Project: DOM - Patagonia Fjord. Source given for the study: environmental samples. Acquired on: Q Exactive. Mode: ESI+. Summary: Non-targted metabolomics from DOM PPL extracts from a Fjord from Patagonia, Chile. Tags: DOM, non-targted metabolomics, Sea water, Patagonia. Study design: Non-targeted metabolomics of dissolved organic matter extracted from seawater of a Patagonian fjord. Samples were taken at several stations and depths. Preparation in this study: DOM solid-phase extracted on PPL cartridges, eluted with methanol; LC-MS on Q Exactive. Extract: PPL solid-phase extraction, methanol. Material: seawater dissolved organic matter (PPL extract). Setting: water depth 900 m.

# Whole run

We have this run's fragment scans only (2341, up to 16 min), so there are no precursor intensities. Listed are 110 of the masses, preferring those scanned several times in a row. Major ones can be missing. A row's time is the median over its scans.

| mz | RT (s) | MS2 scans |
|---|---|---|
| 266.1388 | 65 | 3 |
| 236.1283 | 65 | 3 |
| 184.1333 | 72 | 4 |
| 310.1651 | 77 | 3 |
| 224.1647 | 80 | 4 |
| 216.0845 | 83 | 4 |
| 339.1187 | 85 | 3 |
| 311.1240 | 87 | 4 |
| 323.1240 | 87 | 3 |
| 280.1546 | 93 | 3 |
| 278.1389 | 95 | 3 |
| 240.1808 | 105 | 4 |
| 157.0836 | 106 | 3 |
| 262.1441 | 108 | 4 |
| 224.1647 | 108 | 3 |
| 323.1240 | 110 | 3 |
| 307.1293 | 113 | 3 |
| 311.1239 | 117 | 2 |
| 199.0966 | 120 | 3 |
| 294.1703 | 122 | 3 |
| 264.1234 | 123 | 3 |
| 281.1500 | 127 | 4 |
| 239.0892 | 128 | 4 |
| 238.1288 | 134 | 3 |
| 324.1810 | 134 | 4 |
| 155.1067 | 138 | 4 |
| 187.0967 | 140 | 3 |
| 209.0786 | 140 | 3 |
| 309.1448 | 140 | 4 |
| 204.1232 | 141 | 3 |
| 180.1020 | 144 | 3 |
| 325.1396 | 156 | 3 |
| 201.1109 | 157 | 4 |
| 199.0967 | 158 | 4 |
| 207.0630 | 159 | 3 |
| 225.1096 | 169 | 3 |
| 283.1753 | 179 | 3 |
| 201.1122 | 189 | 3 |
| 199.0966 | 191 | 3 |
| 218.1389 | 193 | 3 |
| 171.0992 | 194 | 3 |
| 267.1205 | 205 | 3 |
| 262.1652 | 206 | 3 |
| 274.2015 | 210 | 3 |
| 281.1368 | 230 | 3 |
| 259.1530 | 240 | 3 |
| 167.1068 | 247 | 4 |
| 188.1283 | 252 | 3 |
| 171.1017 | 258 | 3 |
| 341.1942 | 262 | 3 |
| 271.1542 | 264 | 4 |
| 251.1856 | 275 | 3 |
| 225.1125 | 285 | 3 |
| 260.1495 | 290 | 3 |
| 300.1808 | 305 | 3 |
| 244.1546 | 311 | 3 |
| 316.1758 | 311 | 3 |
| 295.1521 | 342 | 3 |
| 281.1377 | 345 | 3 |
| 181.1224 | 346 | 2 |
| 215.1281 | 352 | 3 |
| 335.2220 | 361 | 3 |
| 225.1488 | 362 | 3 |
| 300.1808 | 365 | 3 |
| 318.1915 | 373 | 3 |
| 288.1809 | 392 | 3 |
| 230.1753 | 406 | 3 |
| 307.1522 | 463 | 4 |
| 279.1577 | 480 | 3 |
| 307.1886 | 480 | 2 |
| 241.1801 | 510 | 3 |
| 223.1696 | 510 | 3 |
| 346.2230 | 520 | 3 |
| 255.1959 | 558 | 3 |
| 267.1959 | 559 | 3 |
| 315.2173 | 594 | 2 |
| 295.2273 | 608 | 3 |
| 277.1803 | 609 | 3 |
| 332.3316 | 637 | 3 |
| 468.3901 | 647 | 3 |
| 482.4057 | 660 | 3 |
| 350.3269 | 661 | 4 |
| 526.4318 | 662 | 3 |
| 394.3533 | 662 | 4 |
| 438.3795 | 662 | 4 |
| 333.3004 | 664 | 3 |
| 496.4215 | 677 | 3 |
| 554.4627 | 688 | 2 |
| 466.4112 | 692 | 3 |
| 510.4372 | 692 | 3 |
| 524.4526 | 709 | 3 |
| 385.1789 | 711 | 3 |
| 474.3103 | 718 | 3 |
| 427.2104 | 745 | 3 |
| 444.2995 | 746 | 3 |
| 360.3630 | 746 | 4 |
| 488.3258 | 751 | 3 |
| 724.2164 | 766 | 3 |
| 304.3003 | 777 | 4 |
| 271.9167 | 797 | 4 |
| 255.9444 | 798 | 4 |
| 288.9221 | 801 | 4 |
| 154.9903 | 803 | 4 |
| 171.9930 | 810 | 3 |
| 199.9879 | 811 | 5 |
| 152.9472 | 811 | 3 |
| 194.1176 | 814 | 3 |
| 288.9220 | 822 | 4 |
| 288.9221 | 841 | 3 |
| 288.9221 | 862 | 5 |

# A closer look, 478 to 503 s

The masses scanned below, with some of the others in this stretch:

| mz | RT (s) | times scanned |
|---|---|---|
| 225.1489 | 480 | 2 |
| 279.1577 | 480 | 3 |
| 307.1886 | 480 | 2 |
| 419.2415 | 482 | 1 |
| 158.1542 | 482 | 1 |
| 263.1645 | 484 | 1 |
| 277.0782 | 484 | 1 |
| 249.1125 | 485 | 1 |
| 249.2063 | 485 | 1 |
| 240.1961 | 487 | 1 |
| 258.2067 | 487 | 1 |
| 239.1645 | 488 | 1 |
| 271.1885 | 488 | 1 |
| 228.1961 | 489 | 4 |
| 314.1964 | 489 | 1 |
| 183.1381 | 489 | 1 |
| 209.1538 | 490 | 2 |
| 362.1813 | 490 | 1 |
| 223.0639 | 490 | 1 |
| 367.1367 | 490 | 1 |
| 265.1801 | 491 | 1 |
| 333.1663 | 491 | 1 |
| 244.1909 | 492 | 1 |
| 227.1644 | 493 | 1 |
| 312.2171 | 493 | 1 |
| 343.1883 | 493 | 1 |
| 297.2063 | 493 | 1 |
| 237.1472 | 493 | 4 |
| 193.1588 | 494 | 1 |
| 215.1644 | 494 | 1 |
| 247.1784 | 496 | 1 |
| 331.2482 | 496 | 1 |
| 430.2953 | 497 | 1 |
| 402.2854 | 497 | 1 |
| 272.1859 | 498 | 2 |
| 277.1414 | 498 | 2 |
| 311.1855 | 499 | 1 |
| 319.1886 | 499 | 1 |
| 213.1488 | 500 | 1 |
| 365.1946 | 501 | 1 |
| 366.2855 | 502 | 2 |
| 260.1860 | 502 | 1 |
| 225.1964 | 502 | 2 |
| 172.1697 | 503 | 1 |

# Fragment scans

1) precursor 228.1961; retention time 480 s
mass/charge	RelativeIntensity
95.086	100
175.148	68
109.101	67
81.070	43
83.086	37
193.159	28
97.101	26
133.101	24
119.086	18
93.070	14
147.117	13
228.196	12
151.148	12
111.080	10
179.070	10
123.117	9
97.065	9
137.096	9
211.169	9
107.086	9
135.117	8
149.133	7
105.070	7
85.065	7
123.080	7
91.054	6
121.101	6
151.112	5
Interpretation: Ion formula C13H26NO2+; adduct and structure open. Class: Fatty Acyls.
Annotated peaks:
  81.070 = C6H9+
  83.086 = C6H11+
  85.065 = C5H9O+
  91.054 = C7H7+
  93.070 = C7H9+
  95.086 = C7H11+
  97.065 = C6H9O+
  97.101 = C7H13+
  105.070 = C8H9+
  107.086 = C8H11+
  109.101 = C8H13+
  111.080 = C7H11O+
  119.086 = C9H11+
  123.117 = C9H15+
  135.117 = C10H15+
  147.117 = C11H15+
  149.133 = C11H17+
  151.112 = C10H15O+
  151.148 = C11H19+ (loss of C2H7NO2)
  175.148 = C13H19+ (loss of 2 H2O + NH3)
  193.159 = C13H21O+ (loss of H2O + NH3)
  211.169 = C13H23O2+ (loss of NH3)
  228.196 = precursor

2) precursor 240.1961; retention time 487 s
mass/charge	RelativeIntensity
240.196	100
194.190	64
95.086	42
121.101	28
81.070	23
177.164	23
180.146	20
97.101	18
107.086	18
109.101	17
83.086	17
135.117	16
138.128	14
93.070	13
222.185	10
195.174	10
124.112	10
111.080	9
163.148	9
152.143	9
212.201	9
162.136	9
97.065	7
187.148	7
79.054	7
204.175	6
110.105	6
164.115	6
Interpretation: Ion formula C14H26NO2+; adduct and structure open.
Annotated peaks:
  79.054 = C6H7+
  81.070 = C6H9+
  83.086 = C6H11+
  93.070 = C7H9+
  95.086 = C7H11+
  97.065 = C6H9O+
  97.101 = C7H13+
  107.086 = C8H11+
  109.101 = C8H13+
  111.080 = C7H11O+
  124.112 = C8H14N+
  135.117 = C10H15+
  138.128 = C9H16N+
  152.143 = C10H18N+ (loss of C4H8O2)
  163.148 = C12H19+ (loss of C2H7NO2)
  177.164 = C13H21+ (loss of CH5NO2)
  187.148 = C14H19+ (loss of 2 H2O + NH3)
  194.190 = C13H24N+ (loss of CH2O2)
  195.174 = C13H23O+ (loss of CH3NO)
  204.175 = C14H22N+ (loss of 2 H2O)
  212.201 = C13H26NO+ (loss of CO)
  222.185 = C14H24NO+ (loss of H2O)
  240.196 = precursor

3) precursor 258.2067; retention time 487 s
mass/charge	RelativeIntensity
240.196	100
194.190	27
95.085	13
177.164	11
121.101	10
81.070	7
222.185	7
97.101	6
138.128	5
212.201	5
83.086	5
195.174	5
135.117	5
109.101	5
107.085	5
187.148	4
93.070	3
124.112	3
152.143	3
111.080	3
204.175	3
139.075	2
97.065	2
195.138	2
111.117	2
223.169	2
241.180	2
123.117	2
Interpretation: C14H28NO3+; most likely C14H27NO3 as [M+H]+. No structure assigned. Class: Fatty Acyls.
Annotated peaks:
  81.070 = C6H9+
  83.086 = C6H11+
  95.085 = C7H11+
  97.101 = C7H13+
  107.085 = C8H11+
  109.101 = C8H13+
  135.117 = C10H15+
  138.128 = C9H16N+
  177.164 = C13H21+
  194.190 = C13H24N+ (loss of CH2O2 + H2O)
  195.174 = C13H23O+ (loss of CH5NO2)
  212.201 = C13H26NO+ (loss of CH2O2)
  222.185 = C14H24NO+ (loss of 2 H2O)
  240.196 = C14H26NO2+ (loss of H2O)
Candidates for C14H27NO3 [M+H]+, with the chance of each:
  14-amino-14-oxotetradecanoic acid, NC(=O)CCCCCCCCCCCCC(=O)O (in silico) 12%
  14-amino-7-oxotetradecanoic acid, NCCCCCCCC(=O)CCCCCC(=O)O 6%
  not listed 82%

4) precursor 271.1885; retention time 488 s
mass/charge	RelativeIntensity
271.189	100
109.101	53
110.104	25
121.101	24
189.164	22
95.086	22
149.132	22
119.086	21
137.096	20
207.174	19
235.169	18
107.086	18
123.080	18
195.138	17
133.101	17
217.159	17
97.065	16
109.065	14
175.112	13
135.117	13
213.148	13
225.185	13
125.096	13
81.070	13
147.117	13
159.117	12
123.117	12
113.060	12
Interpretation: C13H28NaO4+; most likely C13H28O4 as [M+Na]+. No structure assigned. Another ion of the same compound would help confirm this.
Annotated peaks:
  81.070 = C6H9+
  95.086 = C7H11+
  97.065 = C6H9O+
  107.086 = C8H11+
  109.065 = C7H9O+
  109.101 = C8H13+
  113.060 = C6H9O2+
  119.086 = C9H11+
  123.117 = C9H15+
  125.096 = C8H13O+
  135.117 = C10H15+
  137.096 = C9H13O+
  147.117 = C11H15+
  149.132 = C11H17+
  271.189 = precursor

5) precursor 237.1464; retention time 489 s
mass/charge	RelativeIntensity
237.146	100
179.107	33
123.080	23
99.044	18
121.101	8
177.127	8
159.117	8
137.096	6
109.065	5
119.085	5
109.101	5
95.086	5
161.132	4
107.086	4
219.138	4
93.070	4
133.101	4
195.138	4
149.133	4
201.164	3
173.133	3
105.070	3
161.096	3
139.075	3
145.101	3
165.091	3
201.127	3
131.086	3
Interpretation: C12H22NaO3+; most likely C12H22O3 as [M+Na]+. No structure assigned.
Annotated peaks:
  93.070 = C7H9+
  95.086 = C7H11+
  99.044 = C5H7O2+
  105.070 = C8H9+
  107.086 = C8H11+
  109.065 = C7H9O+
  109.101 = C8H13+
  119.085 = C9H11+
  131.086 = C10H11+
  137.096 = C9H13O+
  139.075 = C8H11O2+
  145.101 = C11H13+
  149.133 = C11H17+
  159.117 = C12H15+
  161.132 = C12H17+
  177.127 = C12H17O+
  195.138 = C12H19O2+
  237.146 = precursor

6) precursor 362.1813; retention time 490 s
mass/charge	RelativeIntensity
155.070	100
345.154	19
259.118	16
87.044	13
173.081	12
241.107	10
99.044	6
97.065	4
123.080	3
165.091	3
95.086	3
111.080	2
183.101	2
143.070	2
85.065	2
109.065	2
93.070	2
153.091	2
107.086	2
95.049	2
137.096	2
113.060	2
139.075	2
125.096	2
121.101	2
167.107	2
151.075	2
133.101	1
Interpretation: [M+NH4]+ of C16H24O8; best candidate, uncertain: CC1CC(=O)OC(C)CC(=O)OC(C)CC(=O)OC(C)CC(=O)O1.
Annotated peaks:
  87.044 = C4H7O2+
  97.065 = C6H9O+
  99.044 = C5H7O2+
  155.070 = C8H11O3+
  173.081 = C8H13O4+
  241.107 = C12H17O5+
  259.118 = C12H19O6+
  345.154 = C16H25O8+ (loss of NH3)
Candidates for C16H24O8 [M+NH4]+, with the chance of each:
  CC1CC(=O)OC(C)CC(=O)OC(C)CC(=O)OC(C)CC(=O)O1 52%
  not listed 48%

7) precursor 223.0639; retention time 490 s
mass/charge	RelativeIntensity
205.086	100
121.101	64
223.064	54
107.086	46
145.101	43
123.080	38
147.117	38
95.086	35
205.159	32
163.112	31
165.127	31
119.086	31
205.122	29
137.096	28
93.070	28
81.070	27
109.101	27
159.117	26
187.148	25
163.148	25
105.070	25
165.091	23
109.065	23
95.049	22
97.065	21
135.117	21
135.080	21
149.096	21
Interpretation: By mass alone: 119.086 C9H11+, 109.065 C7H9O+, 107.086 C8H11+, 105.070 C8H9+, 97.065 C6H9O+, 95.086 C7H11+, 95.049 C6H7O+, 93.070 C7H9+, 81.070 C6H9+.

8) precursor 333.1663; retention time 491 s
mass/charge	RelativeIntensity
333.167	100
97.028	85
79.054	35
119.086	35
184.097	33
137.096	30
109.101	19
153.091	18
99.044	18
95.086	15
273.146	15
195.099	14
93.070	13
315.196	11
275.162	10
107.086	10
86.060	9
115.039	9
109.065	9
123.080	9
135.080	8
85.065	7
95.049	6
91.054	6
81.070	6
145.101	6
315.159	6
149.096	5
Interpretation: Best ion formula, uncertain: C17H26NaO5+. Another ion of the same compound would help confirm this.
Annotated peaks:
  79.054 = C6H7+
  81.070 = C6H9+
  85.065 = C5H9O+
  91.054 = C7H7+
  93.070 = C7H9+
  95.049 = C6H7O+
  95.086 = C7H11+
  97.028 = C5H5O2+
  99.044 = C5H7O2+
  107.086 = C8H11+
  109.065 = C7H9O+
  109.101 = C8H13+
  115.039 = C5H7O3+
  119.086 = C9H11+
  137.096 = C9H13O+
  145.101 = C11H13+
  149.096 = C10H13O+
  153.091 = C9H13O2+
  195.099 = C9H16NaO3+
  273.146 = C15H22NaO3+ (loss of C2H4O2)
  275.162 = C15H24NaO3+ (loss of C2H2O2)
  333.167 = precursor

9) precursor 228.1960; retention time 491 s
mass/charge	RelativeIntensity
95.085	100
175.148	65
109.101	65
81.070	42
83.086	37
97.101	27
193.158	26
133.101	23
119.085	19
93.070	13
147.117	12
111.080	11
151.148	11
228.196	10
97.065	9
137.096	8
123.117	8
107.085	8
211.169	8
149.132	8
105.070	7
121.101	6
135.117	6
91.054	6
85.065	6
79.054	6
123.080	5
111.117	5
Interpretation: Ion formula C13H26NO2+; adduct and structure open. Class: Fatty Acyls.
Annotated peaks:
  79.054 = C6H7+
  81.070 = C6H9+
  83.086 = C6H11+
  85.065 = C5H9O+
  91.054 = C7H7+
  93.070 = C7H9+
  95.085 = C7H11+
  97.065 = C6H9O+
  97.101 = C7H13+
  105.070 = C8H9+
  107.085 = C8H11+
  109.101 = C8H13+
  111.080 = C7H11O+
  111.117 = C8H15+
  119.085 = C9H11+
  123.117 = C9H15+
  135.117 = C10H15+
  147.117 = C11H15+
  149.132 = C11H17+
  151.148 = C11H19+ (loss of C2H7NO2)
  175.148 = C13H19+ (loss of 2 H2O + NH3)
  193.158 = C13H21O+ (loss of H2O + NH3)
  211.169 = C13H23O2+ (loss of NH3)
  228.196 = precursor

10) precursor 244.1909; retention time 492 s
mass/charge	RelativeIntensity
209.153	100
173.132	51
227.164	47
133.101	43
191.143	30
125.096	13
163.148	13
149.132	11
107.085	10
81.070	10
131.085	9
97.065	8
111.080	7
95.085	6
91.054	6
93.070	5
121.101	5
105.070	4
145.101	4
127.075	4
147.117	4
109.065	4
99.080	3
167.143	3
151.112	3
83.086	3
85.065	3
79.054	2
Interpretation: Ion formula C13H26NO3+; adduct and structure open.
Annotated peaks:
  81.070 = C6H9+
  91.054 = C7H7+
  93.070 = C7H9+
  95.085 = C7H11+
  97.065 = C6H9O+
  105.070 = C8H9+
  107.085 = C8H11+
  111.080 = C7H11O+
  125.096 = C8H13O+
  131.085 = C10H11+
  149.132 = C11H17+
  163.148 = C12H19+
  173.132 = C13H17+
  191.143 = C13H19O+ (loss of 2 H2O + NH3)
  209.153 = C13H21O2+ (loss of H2O + NH3)
  227.164 = C13H23O3+ (loss of NH3)

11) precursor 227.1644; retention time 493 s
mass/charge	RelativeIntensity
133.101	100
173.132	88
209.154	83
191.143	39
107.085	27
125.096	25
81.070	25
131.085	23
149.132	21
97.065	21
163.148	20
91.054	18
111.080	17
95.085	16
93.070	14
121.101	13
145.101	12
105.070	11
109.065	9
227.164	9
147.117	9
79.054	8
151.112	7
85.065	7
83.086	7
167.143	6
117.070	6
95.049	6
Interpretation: Ion formula C13H23O3+; adduct and structure open.
Annotated peaks:
  79.054 = C6H7+
  81.070 = C6H9+
  83.086 = C6H11+
  85.065 = C5H9O+
  91.054 = C7H7+
  93.070 = C7H9+
  95.049 = C6H7O+
  95.085 = C7H11+
  97.065 = C6H9O+
  105.070 = C8H9+
  107.085 = C8H11+
  109.065 = C7H9O+
  111.080 = C7H11O+
  117.070 = C9H9+
  125.096 = C8H13O+
  131.085 = C10H11+
  145.101 = C11H13+
  147.117 = C11H15+
  149.132 = C11H17+ (loss of C2H6O3)
  151.112 = C10H15O+ (loss of C3H8O2)
  163.148 = C12H19+ (loss of CH2O2 + H2O)
  167.143 = C11H19O+ (loss of C2H4O2)
  173.132 = C13H17+ (loss of 3 H2O)
  191.143 = C13H19O+ (loss of 2 H2O)
  209.154 = C13H21O2+ (loss of H2O)
  227.164 = precursor

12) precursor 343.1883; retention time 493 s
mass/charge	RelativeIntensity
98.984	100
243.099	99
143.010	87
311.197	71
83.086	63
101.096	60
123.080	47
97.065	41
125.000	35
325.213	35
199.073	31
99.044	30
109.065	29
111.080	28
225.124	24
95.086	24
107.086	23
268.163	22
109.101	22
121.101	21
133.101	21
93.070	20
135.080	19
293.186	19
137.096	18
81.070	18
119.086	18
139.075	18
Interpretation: By mass alone: 137.096 C9H13O+, 119.086 C9H11+, 111.080 C7H11O+, 109.101 C8H13+, 109.065 C7H9O+, 107.086 C8H11+, 101.096 C6H13O+, 99.044 C5H7O2+, 97.065 C6H9O+, 95.086 C7H11+, 93.070 C7H9+, 83.086 C6H11+, 81.070 C6H9+.

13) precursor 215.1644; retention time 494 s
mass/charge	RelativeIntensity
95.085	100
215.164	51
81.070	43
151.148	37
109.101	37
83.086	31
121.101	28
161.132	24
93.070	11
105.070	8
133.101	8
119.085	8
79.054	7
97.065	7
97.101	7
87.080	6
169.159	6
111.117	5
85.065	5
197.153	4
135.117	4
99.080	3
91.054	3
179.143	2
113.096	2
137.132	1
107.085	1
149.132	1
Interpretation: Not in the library, but it fragments like 3-Hydroxydecanoic acid (CCCCCCCC(O)CC(=O)O) offset by +26.0157 = +C2H2. 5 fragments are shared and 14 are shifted. Likely C12H22O3, observed as [M+H]+. Suggests C2H2 more (two carbons and a double bond). The scaffold is a hypothesis.
Annotated peaks:
  79.054 = C6H7+
  81.070 = C6H9+
  83.086 = C6H11+
  85.065 = C5H9O+
  87.080 = C5H11O+
  91.054 = C7H7+
  93.070 = C7H9+
  95.085 = C7H11+
  97.065 = C6H9O+
  97.101 = C7H13+
  99.080 = C6H11O+
  105.070 = C8H9+
  107.085 = C8H11+
  109.101 = C8H13+
  111.117 = C8H15+
  113.096 = C7H13O+
  119.085 = C9H11+
  135.117 = C10H15+
  137.132 = C10H17+ (loss of C2H6O3)
  161.132 = C12H17+ (loss of 3 H2O)
  179.143 = C12H19O+ (loss of 2 H2O)
  215.164 = precursor

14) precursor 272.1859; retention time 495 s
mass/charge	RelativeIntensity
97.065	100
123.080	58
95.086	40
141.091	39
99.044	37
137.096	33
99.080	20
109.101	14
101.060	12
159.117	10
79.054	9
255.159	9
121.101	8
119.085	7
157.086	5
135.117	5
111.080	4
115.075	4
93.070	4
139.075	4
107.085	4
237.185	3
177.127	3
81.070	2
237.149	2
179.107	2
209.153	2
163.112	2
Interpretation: Ion formula C14H26NO4+; adduct and structure open.
Annotated peaks:
  79.054 = C6H7+
  95.086 = C7H11+
  97.065 = C6H9O+
  99.044 = C5H7O2+
  99.080 = C6H11O+
  101.060 = C5H9O2+
  109.101 = C8H13+
  119.085 = C9H11+
  135.117 = C10H15+
  137.096 = C9H13O+
  141.091 = C8H13O2+
  157.086 = C8H13O3+
  159.117 = C12H15+
  255.159 = C14H23O4+ (loss of NH3)

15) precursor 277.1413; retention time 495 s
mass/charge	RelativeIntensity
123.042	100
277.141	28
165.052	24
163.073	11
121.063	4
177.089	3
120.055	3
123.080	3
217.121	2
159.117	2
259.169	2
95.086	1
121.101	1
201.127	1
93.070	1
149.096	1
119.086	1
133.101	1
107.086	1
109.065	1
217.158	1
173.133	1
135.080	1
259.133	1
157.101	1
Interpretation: C14H22NaO4+; most likely C14H22O4 as [M+Na]+. No structure assigned.
Annotated peaks:
  121.063 = C6H10NaO+
  123.042 = C5H8NaO2+
  163.073 = C8H12NaO2+
  165.052 = C7H10NaO3+
  277.141 = precursor

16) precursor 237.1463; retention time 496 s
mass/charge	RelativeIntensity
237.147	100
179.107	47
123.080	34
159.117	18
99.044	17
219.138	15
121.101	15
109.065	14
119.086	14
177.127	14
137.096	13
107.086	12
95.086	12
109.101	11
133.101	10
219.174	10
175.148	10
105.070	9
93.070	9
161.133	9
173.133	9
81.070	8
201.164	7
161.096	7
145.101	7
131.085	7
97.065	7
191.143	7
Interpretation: C12H22NaO3+; most likely C12H22O3 as [M+Na]+. No structure assigned.
Annotated peaks:
  81.070 = C6H9+
  93.070 = C7H9+
  95.086 = C7H11+
  97.065 = C6H9O+
  99.044 = C5H7O2+
  105.070 = C8H9+
  107.086 = C8H11+
  109.065 = C7H9O+
  109.101 = C8H13+
  119.086 = C9H11+
  131.085 = C10H11+
  137.096 = C9H13O+
  145.101 = C11H13+
  159.117 = C12H15+
  161.133 = C12H17+
  177.127 = C12H17O+
  237.147 = precursor

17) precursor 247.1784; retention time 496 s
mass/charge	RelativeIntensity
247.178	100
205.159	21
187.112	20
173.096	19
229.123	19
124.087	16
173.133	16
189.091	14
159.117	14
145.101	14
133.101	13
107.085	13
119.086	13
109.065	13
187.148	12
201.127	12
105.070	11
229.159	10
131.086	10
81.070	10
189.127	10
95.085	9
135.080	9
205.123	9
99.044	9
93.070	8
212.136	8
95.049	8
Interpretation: Ion formula C13H24N2NaO+; adduct and structure open. Another ion of the same compound would help confirm this.

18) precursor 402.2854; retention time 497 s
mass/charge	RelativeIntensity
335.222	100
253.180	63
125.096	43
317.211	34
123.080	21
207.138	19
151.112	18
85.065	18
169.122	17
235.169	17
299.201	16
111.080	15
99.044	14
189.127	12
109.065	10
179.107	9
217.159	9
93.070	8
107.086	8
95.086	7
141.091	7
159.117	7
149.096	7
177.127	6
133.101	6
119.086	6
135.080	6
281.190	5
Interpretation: C21H40NO6+; most likely C21H36O6 as [M+NH4]+. No structure assigned.
Annotated peaks:
  85.065 = C5H9O+
  93.070 = C7H9+
  95.086 = C7H11+
  99.044 = C5H7O2+
  107.086 = C8H11+
  109.065 = C7H9O+
  111.080 = C7H11O+
  119.086 = C9H11+
  125.096 = C8H13O+
  141.091 = C8H13O2+
  149.096 = C10H13O+
  151.112 = C10H15O+
  159.117 = C12H15+
  169.122 = C10H17O2+
  177.127 = C12H17O+
  179.107 = C11H15O2+
  189.127 = C13H17O+
  207.138 = C13H19O2+
  217.159 = C15H21O+
  253.180 = C15H25O3+
  299.201 = C20H27O2+
  317.211 = C20H29O3+
  335.222 = C20H31O4+

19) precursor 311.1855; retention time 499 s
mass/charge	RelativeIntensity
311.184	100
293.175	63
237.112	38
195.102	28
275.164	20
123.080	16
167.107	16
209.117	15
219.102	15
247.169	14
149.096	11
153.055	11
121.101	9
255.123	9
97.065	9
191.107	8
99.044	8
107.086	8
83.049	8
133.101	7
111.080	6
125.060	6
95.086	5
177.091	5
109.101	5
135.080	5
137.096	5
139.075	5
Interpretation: Ion formula C17H27O5+; adduct and structure open.
Annotated peaks:
  83.049 = C5H7O+
  95.086 = C7H11+
  97.065 = C6H9O+
  99.044 = C5H7O2+
  107.086 = C8H11+
  109.101 = C8H13+
  111.080 = C7H11O+
  125.060 = C7H9O2+
  137.096 = C9H13O+
  139.075 = C8H11O2+
  149.096 = C10H13O+
  153.055 = C8H9O3+
  167.107 = C10H15O2+
  177.091 = C11H13O2+
  191.107 = C12H15O2+
  195.102 = C11H15O3+
  209.117 = C12H17O3+
  237.112 = C13H17O4+ (loss of C4H10O)
  247.169 = C16H23O2+ (loss of CH2O2 + H2O)
  255.123 = C13H19O5+ (loss of C4H8)
  275.164 = C17H23O3+ (loss of 2 H2O)
  293.175 = C17H25O4+ (loss of H2O)
  311.184 = precursor

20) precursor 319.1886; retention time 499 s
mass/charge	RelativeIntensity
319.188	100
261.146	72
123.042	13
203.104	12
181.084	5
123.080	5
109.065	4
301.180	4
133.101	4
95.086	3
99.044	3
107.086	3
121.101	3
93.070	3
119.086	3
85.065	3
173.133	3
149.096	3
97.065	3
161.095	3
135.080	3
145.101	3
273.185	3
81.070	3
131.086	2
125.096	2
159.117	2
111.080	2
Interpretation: C17H28NaO4+; most likely C17H28O4 as [M+Na]+. No structure assigned.
Annotated peaks:
  85.065 = C5H9O+
  93.070 = C7H9+
  95.086 = C7H11+
  99.044 = C5H7O2+
  107.086 = C8H11+
  109.065 = C7H9O+
  119.086 = C9H11+
  123.042 = C5H8NaO2+
  173.133 = C13H17+
  181.084 = C8H14NaO3+
  203.104 = C11H16NaO2+
  261.146 = C14H22NaO3+ (loss of C3H6O)
  319.188 = precursor

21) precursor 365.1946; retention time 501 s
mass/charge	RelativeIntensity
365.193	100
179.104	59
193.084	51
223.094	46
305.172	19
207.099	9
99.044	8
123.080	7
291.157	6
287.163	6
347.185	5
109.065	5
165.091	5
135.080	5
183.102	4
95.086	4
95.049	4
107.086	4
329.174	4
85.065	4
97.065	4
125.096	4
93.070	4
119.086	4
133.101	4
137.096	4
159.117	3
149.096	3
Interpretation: C18H30NaO6+; most likely C18H30O6 as [M+Na]+. No structure assigned.
Annotated peaks:
  85.065 = C5H9O+
  93.070 = C7H9+
  95.049 = C6H7O+
  95.086 = C7H11+
  97.065 = C6H9O+
  99.044 = C5H7O2+
  107.086 = C8H11+
  109.065 = C7H9O+
  119.086 = C9H11+
  125.096 = C8H13O+
  137.096 = C9H13O+
  149.096 = C10H13O+
  159.117 = C12H15+
  165.091 = C10H13O2+
  179.104 = C9H16NaO2+
  183.102 = C10H15O3+
  193.084 = C9H14NaO3+
  207.099 = C10H16NaO3+
  223.094 = C10H16NaO4+
  287.163 = C16H24NaO3+ (loss of C2H6O3)
  291.157 = C15H24NaO4+ (loss of C3H6O2)
  305.172 = C16H26NaO4+ (loss of C2H4O2)
  365.193 = precursor

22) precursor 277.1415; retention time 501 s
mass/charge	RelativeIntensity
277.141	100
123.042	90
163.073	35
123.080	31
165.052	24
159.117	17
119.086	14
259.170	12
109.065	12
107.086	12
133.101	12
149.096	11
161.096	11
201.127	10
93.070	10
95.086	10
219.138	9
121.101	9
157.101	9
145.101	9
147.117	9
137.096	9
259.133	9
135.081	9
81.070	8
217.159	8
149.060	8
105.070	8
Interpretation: C14H22NaO4+; most likely C14H22O4 as [M+Na]+. No structure assigned.
Annotated peaks:
  81.070 = C6H9+
  93.070 = C7H9+
  95.086 = C7H11+
  105.070 = C8H9+
  107.086 = C8H11+
  109.065 = C7H9O+
  119.086 = C9H11+
  123.042 = C5H8NaO2+
  137.096 = C9H13O+
  145.101 = C11H13+
  147.117 = C11H15+
  149.060 = C9H9O2+
  149.096 = C10H13O+
  157.101 = C12H13+
  159.117 = C12H15+
  161.096 = C11H13O+
  163.073 = C8H12NaO2+
  165.052 = C7H10NaO3+
  201.127 = C14H17O+
  219.138 = C14H19O2+
  277.141 = precursor

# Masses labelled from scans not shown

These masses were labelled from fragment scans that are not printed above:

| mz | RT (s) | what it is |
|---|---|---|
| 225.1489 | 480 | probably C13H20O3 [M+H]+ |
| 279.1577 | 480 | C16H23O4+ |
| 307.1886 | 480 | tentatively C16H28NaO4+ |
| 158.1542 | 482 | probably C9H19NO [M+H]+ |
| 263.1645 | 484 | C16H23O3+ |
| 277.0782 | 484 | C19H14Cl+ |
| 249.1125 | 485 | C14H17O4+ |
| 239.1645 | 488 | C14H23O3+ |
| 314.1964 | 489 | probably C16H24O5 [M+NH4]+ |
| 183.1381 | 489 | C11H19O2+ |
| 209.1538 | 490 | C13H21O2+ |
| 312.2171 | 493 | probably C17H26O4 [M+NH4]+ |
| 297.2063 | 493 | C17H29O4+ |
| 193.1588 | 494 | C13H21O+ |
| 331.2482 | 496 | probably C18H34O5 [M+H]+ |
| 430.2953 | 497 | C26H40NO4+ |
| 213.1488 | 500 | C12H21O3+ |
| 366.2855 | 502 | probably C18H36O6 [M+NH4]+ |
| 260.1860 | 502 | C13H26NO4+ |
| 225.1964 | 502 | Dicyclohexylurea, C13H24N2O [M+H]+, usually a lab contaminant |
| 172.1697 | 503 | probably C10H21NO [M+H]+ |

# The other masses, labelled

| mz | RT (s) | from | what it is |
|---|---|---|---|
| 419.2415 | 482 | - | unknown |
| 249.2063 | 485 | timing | probably [M+H]+ of the molecule that gives 271.1885 (C13H28O4) |
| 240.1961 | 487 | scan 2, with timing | probably [M+H-H2O]+ of the molecule that gives 258.2067 (C14H27NO3) |
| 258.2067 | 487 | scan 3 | probably C14H27NO3 [M+H]+ |
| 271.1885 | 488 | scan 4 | probably C13H28O4 [M+Na]+ |
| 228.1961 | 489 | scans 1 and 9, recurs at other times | C13H26NO2+ (perhaps background, or a peak's tail) |
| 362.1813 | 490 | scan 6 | tentatively CC1CC(=O)OC(C)CC(=O)OC(C)CC(=O)OC(C)CC(=O)O1, C16H24O8 [M+NH4]+ |
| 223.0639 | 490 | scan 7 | unknown |
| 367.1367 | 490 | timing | probably [M+Na]+ of the molecule that gives 362.1813 (tentatively CC1CC(=O)OC(C)CC(=O)OC(C)CC(=O)OC(C)CC(=O)O1) |
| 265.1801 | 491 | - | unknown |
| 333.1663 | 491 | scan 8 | tentatively C17H26NaO5+ |
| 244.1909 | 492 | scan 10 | C13H26NO3+ |
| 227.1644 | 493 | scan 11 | C13H23O3+ |
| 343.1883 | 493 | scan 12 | unknown |
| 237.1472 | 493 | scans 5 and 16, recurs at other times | probably C12H22O3 [M+Na]+ (perhaps background, or a peak's tail) |
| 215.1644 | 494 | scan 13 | probably C12H22O3 [M+H]+ |
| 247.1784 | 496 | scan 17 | probably C13H24N2NaO+ |
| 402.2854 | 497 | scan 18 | probably C21H36O6 [M+NH4]+ |
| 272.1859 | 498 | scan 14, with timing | probably [M+NH4]+ of the molecule that gives 277.1414 (C14H22O4) |
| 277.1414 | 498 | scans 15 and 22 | probably C14H22O4 [M+Na]+ |
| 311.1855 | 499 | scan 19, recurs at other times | C17H27O5+ (perhaps background, or a peak's tail) |
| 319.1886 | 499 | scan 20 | probably C17H28O4 [M+Na]+ |
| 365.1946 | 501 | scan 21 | probably C18H30O6 [M+Na]+ |

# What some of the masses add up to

- At 487 s, 2 masses probably come from one molecule, C14H27NO3: 258.2067 [M+H]+ and 240.1961 [M+H-H2O]+.
- At 488 s, 2 masses probably come from one molecule, C13H28O4: 271.1885 [M+Na]+ and 249.2063 [M+H]+.
- At 490 s, 2 masses probably come from one molecule, tentatively CC1CC(=O)OC(C)CC(=O)OC(C)CC(=O)OC(C)CC(=O)O1 (C16H24O8): 362.1813 [M+NH4]+ and 367.1367 [M+Na]+.
- At 498 s, 2 masses probably come from one molecule, C14H22O4: 277.1414 [M+Na]+ and 272.1859 [M+NH4]+.